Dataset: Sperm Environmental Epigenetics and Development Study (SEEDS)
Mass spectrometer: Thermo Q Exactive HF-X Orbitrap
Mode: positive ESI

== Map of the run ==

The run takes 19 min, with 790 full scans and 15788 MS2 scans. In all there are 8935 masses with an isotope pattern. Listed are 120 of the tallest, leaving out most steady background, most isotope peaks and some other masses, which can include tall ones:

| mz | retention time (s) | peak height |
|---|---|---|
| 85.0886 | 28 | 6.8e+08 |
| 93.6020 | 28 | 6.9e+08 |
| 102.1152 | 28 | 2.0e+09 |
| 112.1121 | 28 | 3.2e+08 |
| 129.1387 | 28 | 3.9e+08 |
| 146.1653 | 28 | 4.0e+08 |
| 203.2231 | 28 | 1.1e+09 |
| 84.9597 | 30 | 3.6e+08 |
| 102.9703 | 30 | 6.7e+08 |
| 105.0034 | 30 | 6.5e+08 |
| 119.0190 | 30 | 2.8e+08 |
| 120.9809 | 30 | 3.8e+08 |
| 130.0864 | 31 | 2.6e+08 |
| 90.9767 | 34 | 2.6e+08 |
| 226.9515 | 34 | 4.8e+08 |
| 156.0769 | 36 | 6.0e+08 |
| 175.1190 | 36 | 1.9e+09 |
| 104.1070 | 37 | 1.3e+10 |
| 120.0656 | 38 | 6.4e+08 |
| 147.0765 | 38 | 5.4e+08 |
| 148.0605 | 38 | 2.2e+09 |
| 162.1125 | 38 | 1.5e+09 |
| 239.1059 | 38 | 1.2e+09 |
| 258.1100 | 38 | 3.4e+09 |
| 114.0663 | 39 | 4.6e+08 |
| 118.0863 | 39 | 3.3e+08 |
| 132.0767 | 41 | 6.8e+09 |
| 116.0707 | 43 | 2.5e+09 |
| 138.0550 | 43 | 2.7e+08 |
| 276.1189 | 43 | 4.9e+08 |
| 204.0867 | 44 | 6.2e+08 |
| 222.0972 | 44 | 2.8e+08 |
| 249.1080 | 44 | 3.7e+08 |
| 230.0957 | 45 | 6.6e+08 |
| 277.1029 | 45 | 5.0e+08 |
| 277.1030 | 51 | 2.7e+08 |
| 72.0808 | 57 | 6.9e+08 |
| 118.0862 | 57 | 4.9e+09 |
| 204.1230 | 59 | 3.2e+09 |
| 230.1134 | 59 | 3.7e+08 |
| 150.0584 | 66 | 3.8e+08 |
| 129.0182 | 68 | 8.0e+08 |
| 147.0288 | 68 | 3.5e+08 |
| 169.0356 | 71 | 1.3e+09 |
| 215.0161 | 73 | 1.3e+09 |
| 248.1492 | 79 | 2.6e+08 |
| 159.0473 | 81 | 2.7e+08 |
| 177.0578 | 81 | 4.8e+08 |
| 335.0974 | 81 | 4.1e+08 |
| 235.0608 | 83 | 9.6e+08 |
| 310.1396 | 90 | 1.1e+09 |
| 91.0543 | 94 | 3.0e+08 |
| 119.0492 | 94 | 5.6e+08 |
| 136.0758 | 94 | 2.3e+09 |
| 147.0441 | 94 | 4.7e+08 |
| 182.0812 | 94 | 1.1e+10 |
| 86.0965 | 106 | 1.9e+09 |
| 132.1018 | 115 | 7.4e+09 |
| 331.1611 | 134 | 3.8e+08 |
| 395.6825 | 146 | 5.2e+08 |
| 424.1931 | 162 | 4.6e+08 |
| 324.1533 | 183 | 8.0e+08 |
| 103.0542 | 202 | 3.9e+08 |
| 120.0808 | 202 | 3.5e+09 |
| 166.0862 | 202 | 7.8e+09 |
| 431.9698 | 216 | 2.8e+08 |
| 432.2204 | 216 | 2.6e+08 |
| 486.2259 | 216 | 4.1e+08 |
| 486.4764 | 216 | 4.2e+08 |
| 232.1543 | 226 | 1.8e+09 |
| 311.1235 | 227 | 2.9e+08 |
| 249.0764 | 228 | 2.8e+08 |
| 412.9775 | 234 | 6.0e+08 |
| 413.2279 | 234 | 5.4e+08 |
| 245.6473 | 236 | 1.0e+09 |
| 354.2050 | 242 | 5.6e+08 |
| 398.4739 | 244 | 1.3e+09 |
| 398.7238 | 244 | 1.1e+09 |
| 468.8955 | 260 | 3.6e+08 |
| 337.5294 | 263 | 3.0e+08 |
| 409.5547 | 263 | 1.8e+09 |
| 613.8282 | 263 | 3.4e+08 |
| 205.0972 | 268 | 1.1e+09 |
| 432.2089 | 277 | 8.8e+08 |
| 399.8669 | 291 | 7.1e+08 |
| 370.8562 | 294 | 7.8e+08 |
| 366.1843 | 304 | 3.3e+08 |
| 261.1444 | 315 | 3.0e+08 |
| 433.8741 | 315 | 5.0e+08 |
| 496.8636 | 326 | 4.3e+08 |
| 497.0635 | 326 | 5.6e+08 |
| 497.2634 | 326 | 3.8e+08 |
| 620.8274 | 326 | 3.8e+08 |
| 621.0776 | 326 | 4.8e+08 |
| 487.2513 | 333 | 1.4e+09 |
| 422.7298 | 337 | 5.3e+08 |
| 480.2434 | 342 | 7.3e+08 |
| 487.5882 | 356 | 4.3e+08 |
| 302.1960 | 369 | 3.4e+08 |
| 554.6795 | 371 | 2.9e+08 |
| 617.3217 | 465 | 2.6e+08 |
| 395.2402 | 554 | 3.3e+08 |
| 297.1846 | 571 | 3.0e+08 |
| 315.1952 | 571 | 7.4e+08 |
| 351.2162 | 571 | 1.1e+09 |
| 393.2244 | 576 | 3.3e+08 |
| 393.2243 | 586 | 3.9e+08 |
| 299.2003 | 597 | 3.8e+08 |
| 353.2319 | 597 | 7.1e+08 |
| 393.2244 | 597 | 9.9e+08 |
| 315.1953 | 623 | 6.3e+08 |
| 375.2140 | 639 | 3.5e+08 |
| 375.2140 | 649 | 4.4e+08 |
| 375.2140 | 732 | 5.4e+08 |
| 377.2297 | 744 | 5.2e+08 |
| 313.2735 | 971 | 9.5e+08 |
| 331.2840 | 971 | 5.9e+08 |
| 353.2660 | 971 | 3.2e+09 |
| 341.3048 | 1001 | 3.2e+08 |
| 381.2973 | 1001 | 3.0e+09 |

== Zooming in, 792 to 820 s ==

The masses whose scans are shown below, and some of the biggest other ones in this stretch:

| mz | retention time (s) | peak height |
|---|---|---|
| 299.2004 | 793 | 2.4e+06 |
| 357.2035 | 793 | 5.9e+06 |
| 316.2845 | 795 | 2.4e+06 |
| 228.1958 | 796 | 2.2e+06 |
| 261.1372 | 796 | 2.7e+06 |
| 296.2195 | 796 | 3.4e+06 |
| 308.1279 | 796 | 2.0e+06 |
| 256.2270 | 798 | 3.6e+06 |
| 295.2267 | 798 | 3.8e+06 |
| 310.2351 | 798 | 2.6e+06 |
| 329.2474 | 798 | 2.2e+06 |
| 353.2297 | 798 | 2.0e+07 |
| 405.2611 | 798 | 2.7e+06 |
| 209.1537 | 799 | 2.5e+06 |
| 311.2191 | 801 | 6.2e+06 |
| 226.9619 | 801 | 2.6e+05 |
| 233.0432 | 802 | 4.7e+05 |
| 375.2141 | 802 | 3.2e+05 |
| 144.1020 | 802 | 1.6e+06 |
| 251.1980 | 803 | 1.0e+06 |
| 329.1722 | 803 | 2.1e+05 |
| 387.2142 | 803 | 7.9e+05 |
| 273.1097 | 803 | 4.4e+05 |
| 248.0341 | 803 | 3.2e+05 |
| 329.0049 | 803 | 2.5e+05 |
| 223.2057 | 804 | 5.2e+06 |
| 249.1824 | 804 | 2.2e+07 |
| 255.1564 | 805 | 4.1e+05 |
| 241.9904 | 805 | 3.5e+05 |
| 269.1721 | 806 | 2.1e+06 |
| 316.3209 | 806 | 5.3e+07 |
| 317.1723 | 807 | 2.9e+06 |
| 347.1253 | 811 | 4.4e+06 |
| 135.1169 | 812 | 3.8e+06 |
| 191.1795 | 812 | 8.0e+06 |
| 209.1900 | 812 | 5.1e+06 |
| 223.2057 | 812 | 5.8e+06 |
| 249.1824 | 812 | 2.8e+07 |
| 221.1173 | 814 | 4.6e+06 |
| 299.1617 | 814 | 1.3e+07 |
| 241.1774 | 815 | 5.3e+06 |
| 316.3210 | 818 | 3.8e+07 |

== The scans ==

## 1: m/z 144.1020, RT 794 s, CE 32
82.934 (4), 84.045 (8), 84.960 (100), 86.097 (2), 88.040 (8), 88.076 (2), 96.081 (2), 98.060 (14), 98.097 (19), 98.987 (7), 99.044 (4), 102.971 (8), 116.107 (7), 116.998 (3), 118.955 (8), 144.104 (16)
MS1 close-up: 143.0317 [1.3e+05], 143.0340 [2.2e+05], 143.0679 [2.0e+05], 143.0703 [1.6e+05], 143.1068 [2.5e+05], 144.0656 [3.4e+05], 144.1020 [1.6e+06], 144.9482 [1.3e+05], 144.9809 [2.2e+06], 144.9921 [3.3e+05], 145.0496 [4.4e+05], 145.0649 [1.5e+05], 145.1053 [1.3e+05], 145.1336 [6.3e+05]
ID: Ion formula C7H14NO2+; adduct and structure open. Some main peaks are unassigned, so the spectrum may be mixed.

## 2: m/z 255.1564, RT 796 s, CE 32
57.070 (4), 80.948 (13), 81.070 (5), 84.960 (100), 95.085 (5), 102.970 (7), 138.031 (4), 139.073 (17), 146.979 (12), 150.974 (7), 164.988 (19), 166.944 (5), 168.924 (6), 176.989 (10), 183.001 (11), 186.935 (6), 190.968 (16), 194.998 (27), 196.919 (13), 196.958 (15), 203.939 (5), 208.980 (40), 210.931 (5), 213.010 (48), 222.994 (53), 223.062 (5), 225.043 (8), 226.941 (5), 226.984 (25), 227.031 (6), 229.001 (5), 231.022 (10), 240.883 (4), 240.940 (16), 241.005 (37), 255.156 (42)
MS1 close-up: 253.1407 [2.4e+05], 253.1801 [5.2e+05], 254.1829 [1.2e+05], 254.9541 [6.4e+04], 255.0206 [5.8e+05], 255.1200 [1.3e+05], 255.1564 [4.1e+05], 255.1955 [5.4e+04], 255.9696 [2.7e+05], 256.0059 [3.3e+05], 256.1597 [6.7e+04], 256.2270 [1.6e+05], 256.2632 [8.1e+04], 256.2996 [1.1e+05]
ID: No confident formula. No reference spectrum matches. The spectrum may be mixed.

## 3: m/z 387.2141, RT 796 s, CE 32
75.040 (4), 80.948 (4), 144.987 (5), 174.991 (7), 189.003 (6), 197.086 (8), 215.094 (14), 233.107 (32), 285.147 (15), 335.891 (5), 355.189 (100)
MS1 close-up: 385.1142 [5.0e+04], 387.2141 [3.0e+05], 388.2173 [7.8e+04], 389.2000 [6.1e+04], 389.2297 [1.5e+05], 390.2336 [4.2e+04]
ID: Ion formula C21H32NaO5+; adduct and structure open. This scan alone may not settle the call.
Peak formulas, by exact mass:
  285.147: C16H22NaO3+
  355.189: C20H28NaO4+

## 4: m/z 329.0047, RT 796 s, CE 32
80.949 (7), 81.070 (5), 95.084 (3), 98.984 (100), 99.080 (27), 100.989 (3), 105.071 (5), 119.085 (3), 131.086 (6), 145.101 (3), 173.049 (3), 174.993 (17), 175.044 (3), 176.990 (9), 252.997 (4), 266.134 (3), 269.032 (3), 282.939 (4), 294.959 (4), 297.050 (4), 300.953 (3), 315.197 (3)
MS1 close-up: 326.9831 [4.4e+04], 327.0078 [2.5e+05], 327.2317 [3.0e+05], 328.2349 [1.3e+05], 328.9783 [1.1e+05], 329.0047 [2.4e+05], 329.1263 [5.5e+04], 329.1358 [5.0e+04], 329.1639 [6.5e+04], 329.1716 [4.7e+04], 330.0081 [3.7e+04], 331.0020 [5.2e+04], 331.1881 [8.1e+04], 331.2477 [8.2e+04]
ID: Reads as inorganic or metal-containing ion. The spectrum may be mixed.

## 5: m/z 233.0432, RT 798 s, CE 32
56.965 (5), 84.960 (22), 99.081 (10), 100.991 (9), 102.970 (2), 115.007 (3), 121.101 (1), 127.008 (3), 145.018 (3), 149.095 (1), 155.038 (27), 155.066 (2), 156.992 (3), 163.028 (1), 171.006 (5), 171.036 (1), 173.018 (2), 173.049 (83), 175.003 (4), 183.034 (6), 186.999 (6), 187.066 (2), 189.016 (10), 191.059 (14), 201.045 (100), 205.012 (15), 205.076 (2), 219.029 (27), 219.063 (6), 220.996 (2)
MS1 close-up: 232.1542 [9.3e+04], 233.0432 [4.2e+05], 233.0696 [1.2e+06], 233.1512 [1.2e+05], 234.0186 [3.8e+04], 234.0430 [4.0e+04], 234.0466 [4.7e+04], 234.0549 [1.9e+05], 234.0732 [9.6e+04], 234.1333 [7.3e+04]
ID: No confident formula. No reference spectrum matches. The spectrum may be mixed.

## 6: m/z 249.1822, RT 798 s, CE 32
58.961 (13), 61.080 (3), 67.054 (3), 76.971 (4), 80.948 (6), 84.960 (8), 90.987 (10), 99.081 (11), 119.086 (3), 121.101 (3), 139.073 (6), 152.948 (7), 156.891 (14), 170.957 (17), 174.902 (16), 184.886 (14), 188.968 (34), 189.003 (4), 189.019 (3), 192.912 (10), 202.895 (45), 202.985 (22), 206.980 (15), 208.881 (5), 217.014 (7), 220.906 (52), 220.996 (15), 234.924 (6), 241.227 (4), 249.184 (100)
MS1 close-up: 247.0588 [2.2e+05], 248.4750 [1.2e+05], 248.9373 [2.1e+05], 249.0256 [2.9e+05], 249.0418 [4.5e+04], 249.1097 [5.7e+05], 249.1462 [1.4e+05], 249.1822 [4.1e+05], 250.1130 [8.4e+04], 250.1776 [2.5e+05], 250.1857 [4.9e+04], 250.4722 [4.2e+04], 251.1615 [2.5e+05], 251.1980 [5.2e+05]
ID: Reads as inorganic or metal-containing ion. The spectrum may be mixed.

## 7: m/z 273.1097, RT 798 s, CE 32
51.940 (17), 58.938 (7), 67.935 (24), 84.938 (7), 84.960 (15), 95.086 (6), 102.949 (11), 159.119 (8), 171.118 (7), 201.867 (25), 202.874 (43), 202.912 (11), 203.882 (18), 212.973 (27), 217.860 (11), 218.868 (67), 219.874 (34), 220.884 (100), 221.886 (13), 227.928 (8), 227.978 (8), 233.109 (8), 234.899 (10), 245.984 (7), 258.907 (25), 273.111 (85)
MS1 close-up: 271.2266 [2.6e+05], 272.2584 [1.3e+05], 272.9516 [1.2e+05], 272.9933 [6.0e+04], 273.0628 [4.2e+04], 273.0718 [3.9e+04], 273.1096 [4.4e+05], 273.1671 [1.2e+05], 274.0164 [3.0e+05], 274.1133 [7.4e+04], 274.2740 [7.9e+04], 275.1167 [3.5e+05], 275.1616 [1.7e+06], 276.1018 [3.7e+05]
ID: Reads as inorganic or metal-containing ion.

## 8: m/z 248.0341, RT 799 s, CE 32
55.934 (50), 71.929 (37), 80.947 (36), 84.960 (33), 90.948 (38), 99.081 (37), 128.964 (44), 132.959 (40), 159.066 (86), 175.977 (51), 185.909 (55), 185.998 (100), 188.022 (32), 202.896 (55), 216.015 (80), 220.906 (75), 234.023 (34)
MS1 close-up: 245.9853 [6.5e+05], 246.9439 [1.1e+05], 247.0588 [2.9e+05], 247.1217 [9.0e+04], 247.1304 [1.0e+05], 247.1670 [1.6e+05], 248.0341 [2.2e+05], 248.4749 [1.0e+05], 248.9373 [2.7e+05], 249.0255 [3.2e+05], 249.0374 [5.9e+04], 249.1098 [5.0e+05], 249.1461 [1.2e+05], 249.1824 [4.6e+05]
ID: Reads as inorganic or metal-containing ion.

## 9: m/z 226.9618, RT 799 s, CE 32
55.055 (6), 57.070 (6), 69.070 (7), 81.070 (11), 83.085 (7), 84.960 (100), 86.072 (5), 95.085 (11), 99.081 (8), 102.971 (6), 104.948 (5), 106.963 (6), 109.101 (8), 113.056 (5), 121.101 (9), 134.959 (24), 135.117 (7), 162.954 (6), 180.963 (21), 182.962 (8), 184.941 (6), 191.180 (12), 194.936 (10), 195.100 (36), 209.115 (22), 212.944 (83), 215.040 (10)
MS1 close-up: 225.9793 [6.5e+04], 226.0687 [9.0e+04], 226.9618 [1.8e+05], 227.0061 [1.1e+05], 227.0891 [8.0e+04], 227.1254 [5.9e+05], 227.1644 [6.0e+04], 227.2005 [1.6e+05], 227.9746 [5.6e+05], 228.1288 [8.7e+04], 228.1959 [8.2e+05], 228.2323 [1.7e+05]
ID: No confident formula. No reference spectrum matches. The spectrum may be mixed.

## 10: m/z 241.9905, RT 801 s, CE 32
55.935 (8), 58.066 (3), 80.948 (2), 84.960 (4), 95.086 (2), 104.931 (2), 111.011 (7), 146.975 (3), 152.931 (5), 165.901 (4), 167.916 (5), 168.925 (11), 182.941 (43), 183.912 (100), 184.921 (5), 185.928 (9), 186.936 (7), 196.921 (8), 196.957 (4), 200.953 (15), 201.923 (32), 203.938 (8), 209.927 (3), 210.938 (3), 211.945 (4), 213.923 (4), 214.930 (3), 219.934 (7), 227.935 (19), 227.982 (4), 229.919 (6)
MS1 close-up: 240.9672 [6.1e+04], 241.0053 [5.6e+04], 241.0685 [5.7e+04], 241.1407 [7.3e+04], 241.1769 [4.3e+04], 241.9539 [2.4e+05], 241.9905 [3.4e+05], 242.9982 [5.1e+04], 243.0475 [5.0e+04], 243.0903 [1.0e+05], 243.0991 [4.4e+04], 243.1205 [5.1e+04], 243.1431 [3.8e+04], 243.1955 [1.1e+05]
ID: Reads as inorganic or metal-containing ion.

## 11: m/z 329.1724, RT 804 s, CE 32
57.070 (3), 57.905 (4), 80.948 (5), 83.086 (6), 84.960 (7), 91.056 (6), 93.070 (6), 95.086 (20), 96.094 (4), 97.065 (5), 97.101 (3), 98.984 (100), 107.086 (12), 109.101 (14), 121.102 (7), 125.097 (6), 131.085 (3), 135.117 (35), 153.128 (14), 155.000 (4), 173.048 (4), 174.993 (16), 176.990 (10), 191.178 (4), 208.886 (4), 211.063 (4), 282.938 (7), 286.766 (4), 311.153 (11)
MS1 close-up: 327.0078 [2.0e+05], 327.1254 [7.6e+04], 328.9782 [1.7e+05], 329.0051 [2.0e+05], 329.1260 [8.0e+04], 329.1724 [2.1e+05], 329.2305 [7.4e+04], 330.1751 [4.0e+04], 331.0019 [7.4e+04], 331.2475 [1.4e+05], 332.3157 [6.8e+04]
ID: Ion formula C18H26NaO4+; adduct and structure open. This ion alone may not settle the call.
Peak formulas, by exact mass:
  83.086: C6H11+
  93.070: C7H9+
  95.086: C7H11+
  97.065: C6H9O+
  107.086: C8H11+
  109.101: C8H13+
  121.102: C9H13+
  125.097: C8H13O+
  135.117: C10H15+
  153.128: C10H17O+

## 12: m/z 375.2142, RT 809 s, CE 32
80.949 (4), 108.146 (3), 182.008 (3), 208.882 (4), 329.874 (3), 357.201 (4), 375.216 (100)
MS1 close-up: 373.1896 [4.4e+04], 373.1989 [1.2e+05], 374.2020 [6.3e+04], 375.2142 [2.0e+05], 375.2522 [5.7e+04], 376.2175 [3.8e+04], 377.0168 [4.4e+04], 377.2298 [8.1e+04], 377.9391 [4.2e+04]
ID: Tentative composition C20H32NaO5+.

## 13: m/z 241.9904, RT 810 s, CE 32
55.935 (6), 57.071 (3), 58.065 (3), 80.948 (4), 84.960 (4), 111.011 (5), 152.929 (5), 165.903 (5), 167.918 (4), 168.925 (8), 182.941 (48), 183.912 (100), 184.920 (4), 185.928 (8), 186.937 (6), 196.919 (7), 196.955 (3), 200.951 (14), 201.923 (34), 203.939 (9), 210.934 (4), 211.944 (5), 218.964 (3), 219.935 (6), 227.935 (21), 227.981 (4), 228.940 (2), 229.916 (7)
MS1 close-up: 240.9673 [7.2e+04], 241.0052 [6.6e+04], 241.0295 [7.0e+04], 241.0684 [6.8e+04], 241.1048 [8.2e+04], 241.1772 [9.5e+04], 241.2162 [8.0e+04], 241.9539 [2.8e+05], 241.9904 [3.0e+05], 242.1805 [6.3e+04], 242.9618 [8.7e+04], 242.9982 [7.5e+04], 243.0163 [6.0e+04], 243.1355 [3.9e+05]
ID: Reads as inorganic or metal-containing ion. The spectrum may be mixed.

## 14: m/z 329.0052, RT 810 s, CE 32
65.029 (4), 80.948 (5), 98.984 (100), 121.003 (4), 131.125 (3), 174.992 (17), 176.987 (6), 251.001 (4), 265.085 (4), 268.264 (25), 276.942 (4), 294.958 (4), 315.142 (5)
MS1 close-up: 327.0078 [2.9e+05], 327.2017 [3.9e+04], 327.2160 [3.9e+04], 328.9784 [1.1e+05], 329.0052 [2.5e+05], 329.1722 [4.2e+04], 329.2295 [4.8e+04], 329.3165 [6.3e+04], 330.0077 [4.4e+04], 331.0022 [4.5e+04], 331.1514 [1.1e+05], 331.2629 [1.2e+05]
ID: Tentative composition C9H19Cl3O4P+. The selected precursor is its M+2 isotope peak. The spectrum may be mixed.

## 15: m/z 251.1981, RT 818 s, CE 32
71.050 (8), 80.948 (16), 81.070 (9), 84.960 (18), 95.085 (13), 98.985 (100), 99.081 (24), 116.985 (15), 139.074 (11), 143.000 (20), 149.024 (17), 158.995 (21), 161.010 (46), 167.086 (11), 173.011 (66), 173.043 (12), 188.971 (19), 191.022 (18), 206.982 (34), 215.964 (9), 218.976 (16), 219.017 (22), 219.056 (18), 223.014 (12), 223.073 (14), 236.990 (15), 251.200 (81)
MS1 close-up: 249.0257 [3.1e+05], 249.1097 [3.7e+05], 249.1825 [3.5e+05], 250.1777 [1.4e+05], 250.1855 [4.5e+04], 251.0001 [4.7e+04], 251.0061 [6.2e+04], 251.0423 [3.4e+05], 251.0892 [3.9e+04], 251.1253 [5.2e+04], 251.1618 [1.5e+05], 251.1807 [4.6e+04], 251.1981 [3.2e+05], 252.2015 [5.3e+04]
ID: Fragments with one fitting formula: 99.081 C6H11O+, 71.050 C4H7O+. No confident formula. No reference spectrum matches. The spectrum may be mixed.

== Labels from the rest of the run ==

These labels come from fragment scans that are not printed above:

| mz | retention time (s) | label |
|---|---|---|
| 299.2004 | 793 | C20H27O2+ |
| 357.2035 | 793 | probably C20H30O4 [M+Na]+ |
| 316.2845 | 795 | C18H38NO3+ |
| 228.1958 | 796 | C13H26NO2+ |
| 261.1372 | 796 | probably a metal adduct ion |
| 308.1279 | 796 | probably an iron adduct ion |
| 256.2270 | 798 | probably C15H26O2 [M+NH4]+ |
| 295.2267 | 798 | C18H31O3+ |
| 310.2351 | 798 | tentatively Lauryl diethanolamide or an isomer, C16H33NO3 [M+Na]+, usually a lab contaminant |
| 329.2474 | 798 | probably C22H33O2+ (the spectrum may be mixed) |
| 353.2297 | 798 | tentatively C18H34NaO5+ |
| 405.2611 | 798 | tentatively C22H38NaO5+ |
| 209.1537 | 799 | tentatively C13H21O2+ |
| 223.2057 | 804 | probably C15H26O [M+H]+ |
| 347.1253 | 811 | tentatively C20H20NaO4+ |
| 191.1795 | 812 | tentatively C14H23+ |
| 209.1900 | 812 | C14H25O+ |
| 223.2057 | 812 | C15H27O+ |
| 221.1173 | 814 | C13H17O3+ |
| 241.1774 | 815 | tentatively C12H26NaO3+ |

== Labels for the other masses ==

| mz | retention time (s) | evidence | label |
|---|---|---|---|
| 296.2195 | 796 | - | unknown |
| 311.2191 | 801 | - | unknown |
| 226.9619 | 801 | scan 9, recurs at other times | unknown (perhaps background, or a peak's tail) |
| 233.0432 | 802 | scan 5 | unknown |
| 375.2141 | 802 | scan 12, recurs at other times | tentatively C20H32NaO5+ (perhaps background, or a peak's tail) |
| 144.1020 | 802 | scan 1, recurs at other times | probably C7H14NO2+ (the spectrum may be mixed) (perhaps background, or a peak's tail) |
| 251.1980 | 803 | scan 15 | unknown |
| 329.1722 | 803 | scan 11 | probably C18H26NaO4+ |
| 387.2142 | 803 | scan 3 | probably C21H32NaO5+ |
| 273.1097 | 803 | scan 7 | probably an inorganic or metal-containing ion |
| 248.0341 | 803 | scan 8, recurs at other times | probably an inorganic or metal-containing ion (perhaps background, or a peak's tail) |
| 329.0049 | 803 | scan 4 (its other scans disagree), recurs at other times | probably an inorganic or metal-containing ion (perhaps background, or a peak's tail) |
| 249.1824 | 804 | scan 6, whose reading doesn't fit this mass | unknown |
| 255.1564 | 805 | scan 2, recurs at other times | unknown (perhaps background, or a peak's tail) |
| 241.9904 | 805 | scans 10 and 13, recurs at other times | probably an inorganic or metal-containing ion (perhaps background, or a peak's tail) |
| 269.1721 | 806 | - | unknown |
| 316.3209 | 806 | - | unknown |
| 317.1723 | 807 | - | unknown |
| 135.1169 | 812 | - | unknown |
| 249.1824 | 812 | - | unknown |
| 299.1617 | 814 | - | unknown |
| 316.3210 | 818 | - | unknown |